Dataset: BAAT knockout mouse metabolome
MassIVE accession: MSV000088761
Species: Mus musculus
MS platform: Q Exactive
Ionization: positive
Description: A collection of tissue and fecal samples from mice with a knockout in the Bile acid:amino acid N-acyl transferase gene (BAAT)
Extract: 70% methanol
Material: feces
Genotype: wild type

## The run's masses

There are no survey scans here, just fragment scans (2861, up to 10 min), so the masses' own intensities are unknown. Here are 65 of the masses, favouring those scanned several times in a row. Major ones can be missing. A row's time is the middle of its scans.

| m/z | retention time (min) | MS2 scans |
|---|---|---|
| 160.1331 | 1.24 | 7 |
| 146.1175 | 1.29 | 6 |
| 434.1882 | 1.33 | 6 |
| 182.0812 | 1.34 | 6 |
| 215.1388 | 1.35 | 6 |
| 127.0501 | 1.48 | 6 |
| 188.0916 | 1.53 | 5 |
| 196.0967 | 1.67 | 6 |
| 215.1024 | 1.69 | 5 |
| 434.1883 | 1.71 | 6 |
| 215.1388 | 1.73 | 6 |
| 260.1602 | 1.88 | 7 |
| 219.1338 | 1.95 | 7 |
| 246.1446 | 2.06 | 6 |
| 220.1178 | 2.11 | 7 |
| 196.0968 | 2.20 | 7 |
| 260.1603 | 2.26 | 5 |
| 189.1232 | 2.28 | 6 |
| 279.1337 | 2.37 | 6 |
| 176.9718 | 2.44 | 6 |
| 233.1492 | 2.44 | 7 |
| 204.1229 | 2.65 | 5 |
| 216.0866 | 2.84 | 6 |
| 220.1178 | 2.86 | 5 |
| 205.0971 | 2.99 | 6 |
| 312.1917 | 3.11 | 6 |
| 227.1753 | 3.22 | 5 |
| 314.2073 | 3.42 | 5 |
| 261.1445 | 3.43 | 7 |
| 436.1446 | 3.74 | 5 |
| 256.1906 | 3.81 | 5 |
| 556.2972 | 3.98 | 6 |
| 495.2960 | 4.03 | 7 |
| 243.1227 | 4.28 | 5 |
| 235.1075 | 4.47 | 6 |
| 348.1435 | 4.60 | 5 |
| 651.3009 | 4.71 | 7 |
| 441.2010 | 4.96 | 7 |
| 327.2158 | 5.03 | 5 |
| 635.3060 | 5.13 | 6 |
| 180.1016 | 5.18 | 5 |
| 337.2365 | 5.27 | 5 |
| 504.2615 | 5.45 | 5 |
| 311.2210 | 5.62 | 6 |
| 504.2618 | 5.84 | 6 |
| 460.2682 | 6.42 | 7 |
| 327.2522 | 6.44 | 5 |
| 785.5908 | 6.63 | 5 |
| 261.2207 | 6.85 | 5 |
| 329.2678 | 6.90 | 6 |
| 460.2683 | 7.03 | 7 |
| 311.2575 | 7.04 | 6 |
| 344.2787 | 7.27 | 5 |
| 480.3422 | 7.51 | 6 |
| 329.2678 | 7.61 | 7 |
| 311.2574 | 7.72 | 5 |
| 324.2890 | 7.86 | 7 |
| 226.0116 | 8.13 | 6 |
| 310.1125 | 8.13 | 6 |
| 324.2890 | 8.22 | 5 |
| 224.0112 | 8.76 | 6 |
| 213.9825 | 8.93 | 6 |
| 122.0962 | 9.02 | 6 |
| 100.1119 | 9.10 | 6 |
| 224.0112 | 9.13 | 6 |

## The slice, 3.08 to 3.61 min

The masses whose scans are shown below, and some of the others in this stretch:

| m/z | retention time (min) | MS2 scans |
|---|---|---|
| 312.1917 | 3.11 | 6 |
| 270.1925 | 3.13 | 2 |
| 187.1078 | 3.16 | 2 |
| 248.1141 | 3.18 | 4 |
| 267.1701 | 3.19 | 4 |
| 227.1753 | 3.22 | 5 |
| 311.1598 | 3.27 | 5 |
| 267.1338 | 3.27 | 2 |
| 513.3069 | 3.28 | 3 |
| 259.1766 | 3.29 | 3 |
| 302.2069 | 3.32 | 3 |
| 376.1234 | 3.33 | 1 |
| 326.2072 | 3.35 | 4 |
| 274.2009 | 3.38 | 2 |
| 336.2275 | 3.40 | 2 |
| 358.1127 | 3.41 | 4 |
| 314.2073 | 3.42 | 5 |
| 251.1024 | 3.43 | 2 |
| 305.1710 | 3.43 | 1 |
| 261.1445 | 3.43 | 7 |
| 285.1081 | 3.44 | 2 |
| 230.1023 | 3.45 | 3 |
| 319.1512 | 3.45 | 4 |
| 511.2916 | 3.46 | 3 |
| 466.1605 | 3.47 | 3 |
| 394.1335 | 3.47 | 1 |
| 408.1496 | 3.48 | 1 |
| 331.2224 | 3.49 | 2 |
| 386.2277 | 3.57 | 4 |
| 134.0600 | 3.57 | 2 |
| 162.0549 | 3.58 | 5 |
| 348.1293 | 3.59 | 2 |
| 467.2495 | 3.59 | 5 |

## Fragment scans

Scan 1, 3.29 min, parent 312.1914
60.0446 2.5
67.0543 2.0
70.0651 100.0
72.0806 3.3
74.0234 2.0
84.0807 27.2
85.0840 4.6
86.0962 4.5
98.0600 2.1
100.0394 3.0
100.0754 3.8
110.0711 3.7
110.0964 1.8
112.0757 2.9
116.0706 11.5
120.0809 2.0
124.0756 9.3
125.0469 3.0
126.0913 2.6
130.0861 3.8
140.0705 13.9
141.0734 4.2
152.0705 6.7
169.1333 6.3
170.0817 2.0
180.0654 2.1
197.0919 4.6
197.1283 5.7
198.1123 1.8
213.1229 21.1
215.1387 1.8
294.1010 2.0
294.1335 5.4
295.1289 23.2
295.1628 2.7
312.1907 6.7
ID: Likely formula C15H25N3O4 ([M+H]+, ion C15H26N3O4+). Confidence 0.93.
Chance of each structure for C15H25N3O4 [M+H]+:
- NCCCCC(=O)N1CCCC1C(=O)N1CCCC1C(=O)O (in silico) 0.16
- Val-pro-pro, CC(C)C(N)C(=O)N1CCCC1C(=O)N1CCCC1C(=O)O 0.08
- other 0.76
Peak formulas, by exact mass:
- 312.1907 = C15H26N3O4+ (precursor)
- 213.1229 = C10H17N2O3+
- 197.1283 = C10H17N2O2+
- 197.0919 = C9H13N2O3+
- 169.1333 = C9H17N2O+
- 152.0705 = C8H10NO2+
- 140.0705 = C7H10NO2+
- 124.0756 = C7H10NO+
- 116.0706 = C5H10NO2+
- 86.0962 = C5H12N+
- 84.0807 = C5H10N+
- 70.0651 = C4H8N+

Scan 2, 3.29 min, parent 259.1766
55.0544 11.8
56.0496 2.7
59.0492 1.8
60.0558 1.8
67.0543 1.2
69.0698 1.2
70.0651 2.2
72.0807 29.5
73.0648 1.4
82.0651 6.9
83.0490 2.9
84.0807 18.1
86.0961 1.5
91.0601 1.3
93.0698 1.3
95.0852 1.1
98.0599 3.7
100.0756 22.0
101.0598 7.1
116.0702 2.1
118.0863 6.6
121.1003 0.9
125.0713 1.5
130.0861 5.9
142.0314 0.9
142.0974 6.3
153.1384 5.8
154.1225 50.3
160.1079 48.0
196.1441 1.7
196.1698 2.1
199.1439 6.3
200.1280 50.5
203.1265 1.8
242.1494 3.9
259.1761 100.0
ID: Likely formula C11H22N4O3 ([M+H]+, ion C11H23N4O3+). Confidence 0.98.
Chance of each structure for C11H22N4O3 [M+H]+:
- CC(C)C(NC(=O)CCCCNC(=N)N)C(=O)O (in silico) 0.18
- 5-[5-(diaminomethylideneamino)pentanoylamino]pentanoic acid, NC(N)=NCCCCC(=O)NCCCCC(=O)O 0.04
- other 0.78
Peak formulas, by exact mass:
- 259.1761 = C11H23N4O3+ (precursor)
- 242.1494 = C11H20N3O3+
- 200.1280 = C10H18NO3+
- 199.1439 = C10H19N2O2+
- 160.1079 = C6H14N3O2+
- 154.1225 = C9H16NO+
- 153.1384 = C9H17N2+
- 142.0974 = C6H12N3O+
- 130.0861 = C6H12NO2+
- 118.0863 = C5H12NO2+
- 116.0702 = C5H10NO2+
- 101.0598 = C5H9O2+
- 100.0756 = C5H10NO+
- 98.0599 = C5H8NO+
- 84.0807 = C5H10N+
- 83.0490 = C5H7O+
- 82.0651 = C5H8N+
- 72.0807 = C4H10N+
- 70.0651 = C4H8N+
- 56.0496 = C3H6N+
- 55.0544 = C4H7+

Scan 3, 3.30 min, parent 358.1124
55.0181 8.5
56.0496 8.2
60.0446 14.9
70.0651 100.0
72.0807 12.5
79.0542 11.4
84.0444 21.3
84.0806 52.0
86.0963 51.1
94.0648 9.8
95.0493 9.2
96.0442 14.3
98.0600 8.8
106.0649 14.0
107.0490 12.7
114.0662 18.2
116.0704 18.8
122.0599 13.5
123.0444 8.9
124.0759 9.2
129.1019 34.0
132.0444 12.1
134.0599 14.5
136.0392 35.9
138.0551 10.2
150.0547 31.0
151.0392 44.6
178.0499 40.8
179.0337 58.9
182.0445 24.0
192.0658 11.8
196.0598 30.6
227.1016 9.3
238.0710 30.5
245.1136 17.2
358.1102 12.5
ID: Composition C15H20NO9+; not identified further. Confidence 0.98.
Chance of each structure:
- CC(=O)OCC(O)C(OC(C)=O)C1OC(C(=O)O)=CC2OC(C)=NC21 as [M+H]+ 0.07
- CC(=O)NC1C(OC(C)=O)CC2(O)OC1C(C(O)COC(C)=O)OC2=O as [M+H-H2O]+ 0.03
- other 0.90
Peak formulas, by exact mass:
- 358.1102 = C15H20NO9+ (precursor)
- 238.0710 = C11H12NO5+
- 196.0598 = C9H10NO4+
- 192.0658 = C10H10NO3+
- 182.0445 = C8H8NO4+
- 179.0337 = C9H7O4+
- 178.0499 = C9H8NO3+
- 151.0392 = C8H7O3+
- 150.0547 = C8H8NO2+
- 138.0551 = C7H8NO2+
- 136.0392 = C7H6NO2+
- 134.0599 = C8H8NO+
- 132.0444 = C8H6NO+
- 124.0759 = C7H10NO+
- 123.0444 = C7H7O2+
- 122.0599 = C7H8NO+
- 116.0704 = C5H10NO2+
- 107.0490 = C7H7O+
- 106.0649 = C7H8N+
- 98.0600 = C5H8NO+
- 96.0442 = C5H6NO+
- 95.0493 = C6H7O+
- 94.0648 = C6H8N+
- 86.0963 = C5H12N+
- 84.0806 = C5H10N+
- 84.0444 = C4H6NO+
- 79.0542 = C6H7+
- 72.0807 = C4H10N+
- 70.0651 = C4H8N+
- 60.0446 = C2H6NO+
- 56.0496 = C3H6N+
- 55.0181 = C3H3O+

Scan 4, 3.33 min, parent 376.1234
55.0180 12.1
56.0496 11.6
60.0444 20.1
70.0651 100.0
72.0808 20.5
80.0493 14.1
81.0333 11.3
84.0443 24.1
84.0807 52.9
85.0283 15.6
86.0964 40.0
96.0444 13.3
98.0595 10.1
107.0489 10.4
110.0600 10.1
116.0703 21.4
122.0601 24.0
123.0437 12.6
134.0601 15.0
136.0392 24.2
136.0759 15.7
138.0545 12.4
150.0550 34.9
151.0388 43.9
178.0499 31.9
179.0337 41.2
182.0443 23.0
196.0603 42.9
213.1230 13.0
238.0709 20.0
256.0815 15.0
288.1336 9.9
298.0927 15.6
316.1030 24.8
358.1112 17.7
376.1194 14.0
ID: Likely formula C15H21NO10 ([M+H]+, ion C15H22NO10+). Confidence 0.90.
Chance of each structure:
- CC(=O)NC1C(O)CC(O)(C(=O)O)OC1C(OC(C)=O)C(O)COC(C)=O as [M+H-H2O]+ 0.06
- CC(=O)NC1C(OC(C)=O)CC2(O)OC1C(C(O)COC(C)=O)OC2=O as [M+H]+ 0.06
- CC(=O)NC1C(O)C=C(C(=O)O)OC1C(OC(C)=O)C(O)COC(C)=O as [M+H]+ (in silico) 0.03
- other 0.85
Peak formulas, by exact mass:
- 376.1194 = C15H22NO10+ (precursor)
- 358.1112 = C15H20NO9+
- 316.1030 = C13H18NO8+
- 298.0927 = C13H16NO7+
- 256.0815 = C11H14NO6+
- 238.0709 = C11H12NO5+
- 196.0603 = C9H10NO4+
- 182.0443 = C8H8NO4+
- 179.0337 = C9H7O4+
- 178.0499 = C9H8NO3+
- 151.0388 = C8H7O3+
- 150.0550 = C8H8NO2+
- 138.0545 = C7H8NO2+
- 136.0759 = C8H10NO+
- 136.0392 = C7H6NO2+
- 134.0601 = C8H8NO+
- 123.0437 = C7H7O2+
- 122.0601 = C7H8NO+
- 116.0703 = C5H10NO2+
- 110.0600 = C6H8NO+
- 107.0489 = C7H7O+
- 98.0595 = C5H8NO+
- 96.0444 = C5H6NO+
- 86.0964 = C5H12N+
- 85.0283 = C4H5O2+
- 84.0807 = C5H10N+
- 84.0443 = C4H6NO+
- 81.0333 = C5H5O+
- 80.0493 = C5H6N+
- 72.0808 = C4H10N+
- 70.0651 = C4H8N+
- 60.0444 = C2H6NO+
- 56.0496 = C3H6N+
- 55.0180 = C3H3O+

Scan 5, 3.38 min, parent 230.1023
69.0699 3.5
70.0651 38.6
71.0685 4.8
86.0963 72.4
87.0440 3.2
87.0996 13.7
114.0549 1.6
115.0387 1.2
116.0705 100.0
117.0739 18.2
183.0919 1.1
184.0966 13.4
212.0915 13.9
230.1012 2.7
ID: Likely formula C10H15NO5 ([M+H]+, ion C10H16NO5+). Confidence 0.99.
Chance of each structure for C10H15NO5 [M+H]+:
- 1-(4-carboxybutanoyl)pyrrolidine-2-carboxylic acid, O=C(O)CCCC(=O)N1CCCC1C(=O)O 0.16
- CC(CC(=O)O)C(=O)N1CCCC1C(=O)O 0.16
- 1-[(3R)-3-carboxybutanoyl]pyrrolidine-2-carboxylic acid, CC(CC(=O)N1CCCC1C(=O)O)C(=O)O 0.16
- other 0.52
Peak formulas, by exact mass:
- 230.1012 = C10H16NO5+ (precursor)
- 212.0915 = C10H14NO4+
- 184.0966 = C9H14NO3+
- 116.0705 = C5H10NO2+
- 86.0963 = C5H12N+
- 70.0651 = C4H8N+

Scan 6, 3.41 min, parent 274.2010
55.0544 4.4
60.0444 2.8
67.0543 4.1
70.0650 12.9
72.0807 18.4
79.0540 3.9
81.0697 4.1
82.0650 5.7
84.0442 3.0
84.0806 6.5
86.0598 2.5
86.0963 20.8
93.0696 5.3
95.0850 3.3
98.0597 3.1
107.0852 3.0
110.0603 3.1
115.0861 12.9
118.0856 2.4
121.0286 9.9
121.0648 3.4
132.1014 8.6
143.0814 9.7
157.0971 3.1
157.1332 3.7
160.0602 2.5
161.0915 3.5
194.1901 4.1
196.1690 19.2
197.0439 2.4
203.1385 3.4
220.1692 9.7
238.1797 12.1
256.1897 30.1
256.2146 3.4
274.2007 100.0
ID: Likely formula C14H27NO4 ([M+H]+, ion C14H28NO4+). Confidence 0.84.
Peak formulas, by exact mass:
- 274.2007 = C14H28NO4+ (precursor)
- 256.1897 = C14H26NO3+
- 238.1797 = C14H24NO2+
- 220.1692 = C14H22NO+
- 196.1690 = C12H22NO+
- 194.1901 = C13H24N+
- 160.0602 = C6H10NO4+
- 132.1014 = C6H14NO2+
- 121.0648 = C8H9O+
- 121.0286 = C7H5O2+
- 118.0856 = C5H12NO2+
- 110.0603 = C6H8NO+
- 107.0852 = C8H11+
- 98.0597 = C5H8NO+
- 95.0850 = C7H11+
- 93.0696 = C7H9+
- 86.0963 = C5H12N+
- 86.0598 = C4H8NO+
- 84.0806 = C5H10N+
- 84.0442 = C4H6NO+
- 82.0650 = C5H8N+
- 81.0697 = C6H9+
- 79.0540 = C6H7+
- 72.0807 = C4H10N+
- 70.0650 = C4H8N+
- 67.0543 = C5H7+
- 60.0444 = C2H6NO+
- 55.0544 = C4H7+

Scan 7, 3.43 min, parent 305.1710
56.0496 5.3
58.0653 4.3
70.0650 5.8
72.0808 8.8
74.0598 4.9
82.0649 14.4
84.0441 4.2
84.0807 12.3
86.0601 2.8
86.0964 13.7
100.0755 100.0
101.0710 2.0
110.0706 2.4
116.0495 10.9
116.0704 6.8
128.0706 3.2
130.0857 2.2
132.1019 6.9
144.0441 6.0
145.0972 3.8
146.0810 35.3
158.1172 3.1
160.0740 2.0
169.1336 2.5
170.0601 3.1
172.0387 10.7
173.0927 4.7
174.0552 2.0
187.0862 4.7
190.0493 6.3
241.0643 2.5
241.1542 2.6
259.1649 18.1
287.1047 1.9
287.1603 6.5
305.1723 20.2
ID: Likely formula C13H24N2O6 ([M+H]+, ion C13H25N2O6+). Confidence 0.97.
Chance of each structure for C13H24N2O6 [M+H]+:
- CCC(C)C(NC(=O)C(NC(C)C(=O)O)C(C)O)C(=O)O (in silico) 0.05
- CCC(C)C(NC(=O)C(C)NC(C(=O)O)C(C)O)C(=O)O (in silico) 0.05
- other 0.90
Peak formulas, by exact mass:
- 305.1723 = C13H25N2O6+ (precursor)
- 287.1603 = C13H23N2O5+
- 259.1649 = C12H23N2O4+
- 187.0862 = C11H11N2O+
- 173.0927 = C7H13N2O3+
- 146.0810 = C6H12NO3+
- 144.0441 = C9H6NO+
- 132.1019 = C6H14NO2+
- 116.0704 = C5H10NO2+
- 116.0495 = C8H6N+
- 100.0755 = C5H10NO+
- 86.0964 = C5H12N+
- 84.0807 = C5H10N+
- 84.0441 = C4H6NO+
- 82.0649 = C5H8N+
- 74.0598 = C3H8NO+
- 72.0808 = C4H10N+
- 70.0650 = C4H8N+
- 58.0653 = C3H8N+
- 56.0496 = C3H6N+

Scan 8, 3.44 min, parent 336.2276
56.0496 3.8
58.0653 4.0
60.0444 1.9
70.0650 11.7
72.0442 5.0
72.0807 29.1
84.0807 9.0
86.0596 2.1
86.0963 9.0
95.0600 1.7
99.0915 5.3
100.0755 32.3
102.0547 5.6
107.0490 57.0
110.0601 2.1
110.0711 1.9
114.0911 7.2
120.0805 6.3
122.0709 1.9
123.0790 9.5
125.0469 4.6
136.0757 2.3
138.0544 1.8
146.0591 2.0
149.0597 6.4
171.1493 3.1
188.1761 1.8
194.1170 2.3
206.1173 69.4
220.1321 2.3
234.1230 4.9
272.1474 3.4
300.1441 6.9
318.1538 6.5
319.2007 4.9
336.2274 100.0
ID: Likely formula C18H29N3O3 ([M+H]+, ion C18H30N3O3+). Confidence 0.94.
Chance of each structure for C18H29N3O3 [M+H]+:
- CC(=O)NCCCCNCCCNC(=O)CCc1ccc(O)cc1 (in silico) 0.20
- CC(=O)NCCCNCCCCNC(=O)CCc1ccc(O)cc1 (in silico) 0.03
- other 0.77
Peak formulas, by exact mass:
- 336.2274 = C18H30N3O3+ (precursor)
- 319.2007 = C18H27N2O3+
- 234.1230 = C12H16N3O2+
- 206.1173 = C12H16NO2+
- 171.1493 = C9H19N2O+
- 149.0597 = C9H9O2+
- 123.0790 = C6H9N3+•
- 120.0805 = C8H10N+
- 114.0911 = C6H12NO+
- 107.0490 = C7H7O+
- 102.0547 = C4H8NO2+
- 100.0755 = C5H10NO+
- 99.0915 = C5H11N2+
- 86.0963 = C5H12N+
- 84.0807 = C5H10N+
- 72.0807 = C4H10N+
- 72.0442 = C3H6NO+
- 70.0650 = C4H8N+
- 58.0653 = C3H8N+
- 56.0496 = C3H6N+

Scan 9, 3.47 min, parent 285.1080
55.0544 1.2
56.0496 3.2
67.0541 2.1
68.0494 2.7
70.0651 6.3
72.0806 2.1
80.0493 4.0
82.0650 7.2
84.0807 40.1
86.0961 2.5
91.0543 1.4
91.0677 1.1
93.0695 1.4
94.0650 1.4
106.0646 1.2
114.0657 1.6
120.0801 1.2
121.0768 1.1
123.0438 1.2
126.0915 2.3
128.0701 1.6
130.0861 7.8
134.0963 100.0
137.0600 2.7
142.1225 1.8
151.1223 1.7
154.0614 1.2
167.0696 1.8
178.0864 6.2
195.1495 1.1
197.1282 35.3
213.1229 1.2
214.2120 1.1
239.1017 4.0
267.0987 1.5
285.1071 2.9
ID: Best formula C12H16N2O6 as [M+H]+; not identified further.
Peak formulas, by exact mass:
- 285.1071 = C12H17N2O6+ (precursor)
- 239.1017 = C11H15N2O4+
- 197.1282 = C10H17N2O2+
- 178.0864 = C10H12NO2+
- 134.0963 = C9H12N+
- 130.0861 = C6H12NO2+
- 84.0807 = C5H10N+
- 82.0650 = C5H8N+
- 70.0651 = C4H8N+

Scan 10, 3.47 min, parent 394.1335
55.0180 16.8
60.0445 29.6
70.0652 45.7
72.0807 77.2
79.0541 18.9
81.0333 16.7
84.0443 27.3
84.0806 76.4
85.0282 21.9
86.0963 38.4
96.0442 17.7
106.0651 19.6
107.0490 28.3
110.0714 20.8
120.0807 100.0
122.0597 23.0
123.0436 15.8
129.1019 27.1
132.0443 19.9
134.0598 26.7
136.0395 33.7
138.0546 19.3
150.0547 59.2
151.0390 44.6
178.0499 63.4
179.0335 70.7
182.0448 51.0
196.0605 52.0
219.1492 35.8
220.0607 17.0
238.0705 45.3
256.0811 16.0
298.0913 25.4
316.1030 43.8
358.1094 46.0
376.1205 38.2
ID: Likely formula C15H23NO11 ([M+H]+, ion C15H24NO11+). Confidence 0.97.
Chance of each structure for C15H23NO11 [M+H]+:
- CC(=O)NC1C(O)CC(O)(C(=O)O)OC1C(OC(C)=O)C(O)COC(C)=O 0.32
- CC(=O)NC1C(O)CC(O)(C(=O)O)OC1C(O)C(COC(C)=O)OC(C)=O 0.13
- CC(=O)NC(C(O)CC(=O)C(=O)O)C(O)C(OC(C)=O)C(O)COC(C)=O 0.07
- other 0.48
Peak formulas, by exact mass:
- 316.1030 = C13H18NO8+
- 298.0913 = C13H16NO7+
- 256.0811 = C11H14NO6+
- 196.0605 = C9H10NO4+
- 182.0448 = C8H8NO4+
- 179.0335 = C9H7O4+
- 178.0499 = C9H8NO3+
- 151.0390 = C8H7O3+
- 150.0547 = C8H8NO2+
- 138.0546 = C7H8NO2+
- 136.0395 = C7H6NO2+
- 134.0598 = C8H8NO+
- 132.0443 = C8H6NO+
- 123.0436 = C7H7O2+
- 122.0597 = C7H8NO+
- 120.0807 = C8H10N+
- 107.0490 = C7H7O+
- 106.0651 = C7H8N+
- 96.0442 = C5H6NO+
- 86.0963 = C5H12N+
- 85.0282 = C4H5O2+
- 84.0806 = C5H10N+
- 84.0443 = C4H6NO+
- 81.0333 = C5H5O+
- 79.0541 = C6H7+
- 72.0807 = C4H10N+
- 70.0652 = C4H8N+
- 60.0445 = C2H6NO+
- 55.0180 = C3H3O+

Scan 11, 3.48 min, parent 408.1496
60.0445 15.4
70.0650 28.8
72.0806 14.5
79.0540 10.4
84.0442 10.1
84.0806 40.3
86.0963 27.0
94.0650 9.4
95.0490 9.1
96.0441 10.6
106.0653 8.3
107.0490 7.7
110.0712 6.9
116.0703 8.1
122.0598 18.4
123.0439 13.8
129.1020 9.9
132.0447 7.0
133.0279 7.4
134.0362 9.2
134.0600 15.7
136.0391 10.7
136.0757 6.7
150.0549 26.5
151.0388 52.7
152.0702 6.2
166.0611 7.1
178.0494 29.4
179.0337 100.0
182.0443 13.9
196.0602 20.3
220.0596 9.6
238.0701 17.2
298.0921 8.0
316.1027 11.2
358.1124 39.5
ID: Composition C16H26NO11+; not identified further. Confidence 0.98.
Peak formulas, by exact mass:
- 358.1124 = C15H20NO9+
- 316.1027 = C13H18NO8+
- 298.0921 = C13H16NO7+
- 220.0596 = C11H10NO4+
- 196.0602 = C9H10NO4+
- 182.0443 = C8H8NO4+
- 179.0337 = C9H7O4+
- 178.0494 = C9H8NO3+
- 152.0702 = C8H10NO2+
- 151.0388 = C8H7O3+
- 150.0549 = C8H8NO2+
- 136.0757 = C8H10NO+
- 136.0391 = C7H6NO2+
- 134.0600 = C8H8NO+
- 133.0279 = C8H5O2+
- 132.0447 = C8H6NO+
- 123.0439 = C7H7O2+
- 122.0598 = C7H8NO+
- 116.0703 = C5H10NO2+
- 107.0490 = C7H7O+
- 106.0653 = C7H8N+
- 96.0441 = C5H6NO+
- 95.0490 = C6H7O+
- 94.0650 = C6H8N+
- 86.0963 = C5H12N+
- 84.0806 = C5H10N+
- 84.0442 = C4H6NO+
- 79.0540 = C6H7+
- 72.0806 = C4H10N+
- 70.0650 = C4H8N+
- 60.0445 = C2H6NO+

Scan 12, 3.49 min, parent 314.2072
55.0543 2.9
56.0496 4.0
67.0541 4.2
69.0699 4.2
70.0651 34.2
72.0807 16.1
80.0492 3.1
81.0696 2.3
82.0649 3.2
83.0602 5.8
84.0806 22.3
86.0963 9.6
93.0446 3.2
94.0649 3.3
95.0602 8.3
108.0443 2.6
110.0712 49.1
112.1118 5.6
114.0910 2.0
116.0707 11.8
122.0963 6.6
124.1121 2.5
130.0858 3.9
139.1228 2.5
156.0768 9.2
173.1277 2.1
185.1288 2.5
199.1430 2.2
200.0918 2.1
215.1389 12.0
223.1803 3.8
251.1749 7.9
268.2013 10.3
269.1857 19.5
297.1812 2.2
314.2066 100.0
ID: Ion formula probably C15H28N3O4+. Confidence 0.57.
Peak formulas, by exact mass:
- 314.2066 = C15H28N3O4+ (precursor)
- 297.1812 = C15H25N2O4+
- 269.1857 = C14H25N2O3+
- 268.2013 = C14H26N3O2+
- 251.1749 = C14H23N2O2+
- 223.1803 = C13H23N2O+
- 215.1389 = C10H19N2O3+
- 200.0918 = C9H14NO4+
- 199.1430 = C10H19N2O2+
- 185.1288 = C9H17N2O2+
- 173.1277 = C8H17N2O2+
- 156.0768 = C6H10N3O2+
- 139.1228 = C8H15N2+
- 130.0858 = C6H12NO2+
- 124.1121 = C8H14N+
- 122.0963 = C8H12N+
- 116.0707 = C5H10NO2+
- 114.0910 = C6H12NO+
- 112.1118 = C7H14N+
- 110.0712 = C5H8N3+
- 108.0443 = C6H6NO+
- 95.0602 = C5H7N2+
- 94.0649 = C6H8N+
- 93.0446 = C5H5N2+
- 86.0963 = C5H12N+
- 84.0806 = C5H10N+
- 83.0602 = C4H7N2+
- 82.0649 = C5H8N+
- 81.0696 = C6H9+
- 80.0492 = C5H6N+
- 72.0807 = C4H10N+
- 70.0651 = C4H8N+
- 69.0699 = C5H9+
- 67.0541 = C5H7+
- 56.0496 = C3H6N+
- 55.0543 = C4H7+

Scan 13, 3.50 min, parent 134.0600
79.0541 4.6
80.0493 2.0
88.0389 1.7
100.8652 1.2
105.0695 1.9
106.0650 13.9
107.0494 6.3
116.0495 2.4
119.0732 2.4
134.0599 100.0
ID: Composition C8H8NO+; not identified further. Confidence 1.00.
Peak formulas, by exact mass:
- 134.0599 = C8H8NO+ (precursor)
- 116.0495 = C8H6N+
- 107.0494 = C7H7O+
- 106.0650 = C7H8N+
- 80.0493 = C5H6N+
- 79.0541 = C6H7+

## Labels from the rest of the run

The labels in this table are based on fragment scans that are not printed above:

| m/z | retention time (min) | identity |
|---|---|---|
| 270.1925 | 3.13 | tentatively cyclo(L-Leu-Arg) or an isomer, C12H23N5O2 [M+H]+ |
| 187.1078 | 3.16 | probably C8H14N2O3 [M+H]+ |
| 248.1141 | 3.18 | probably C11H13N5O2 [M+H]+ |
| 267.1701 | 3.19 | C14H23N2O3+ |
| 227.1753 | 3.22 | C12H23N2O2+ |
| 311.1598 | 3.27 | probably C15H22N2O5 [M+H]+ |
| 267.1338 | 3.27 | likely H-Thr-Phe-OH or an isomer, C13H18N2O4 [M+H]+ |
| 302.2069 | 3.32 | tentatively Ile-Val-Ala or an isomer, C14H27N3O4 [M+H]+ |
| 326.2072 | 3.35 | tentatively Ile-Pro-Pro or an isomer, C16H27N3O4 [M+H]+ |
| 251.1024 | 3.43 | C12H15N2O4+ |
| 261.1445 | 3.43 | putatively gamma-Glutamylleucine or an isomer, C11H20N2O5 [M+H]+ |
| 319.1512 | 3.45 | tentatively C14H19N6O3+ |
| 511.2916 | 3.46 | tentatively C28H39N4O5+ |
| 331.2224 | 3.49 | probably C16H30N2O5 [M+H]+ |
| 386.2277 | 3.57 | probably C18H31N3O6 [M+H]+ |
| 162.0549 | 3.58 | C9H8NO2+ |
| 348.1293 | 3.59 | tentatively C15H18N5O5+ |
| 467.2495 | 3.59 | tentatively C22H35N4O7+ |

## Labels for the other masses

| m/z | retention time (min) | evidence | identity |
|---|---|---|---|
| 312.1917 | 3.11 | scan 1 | probably C15H25N3O4 [M+H]+ |
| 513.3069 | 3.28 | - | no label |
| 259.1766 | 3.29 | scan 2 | probably C11H22N4O3 [M+H]+ |
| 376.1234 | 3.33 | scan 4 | probably C15H21NO10 [M+H]+ |
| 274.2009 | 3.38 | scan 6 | probably C14H27NO4 [M+H]+ |
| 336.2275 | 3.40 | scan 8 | probably C18H29N3O3 [M+H]+ |
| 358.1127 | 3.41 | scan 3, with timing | probably [M+H-H2O]+ of the molecule that gives 376.1234 (C15H21NO10) |
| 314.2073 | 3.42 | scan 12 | tentatively C15H28N3O4+ |
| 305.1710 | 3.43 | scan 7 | probably C13H24N2O6 [M+H]+ |
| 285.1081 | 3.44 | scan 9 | probably C12H16N2O6 [M+H]+ |
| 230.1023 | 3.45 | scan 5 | probably C10H15NO5 [M+H]+ |
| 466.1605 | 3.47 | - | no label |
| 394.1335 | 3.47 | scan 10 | probably C15H23NO11 [M+H]+ |
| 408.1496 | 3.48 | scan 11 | C16H26NO11+ |
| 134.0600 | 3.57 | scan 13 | C8H8NO+ |

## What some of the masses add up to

- At 3.33 min, 2 masses probably come from one molecule, C15H21NO10: 376.1234 [M+H]+ and 358.1127 [M+H-H2O]+.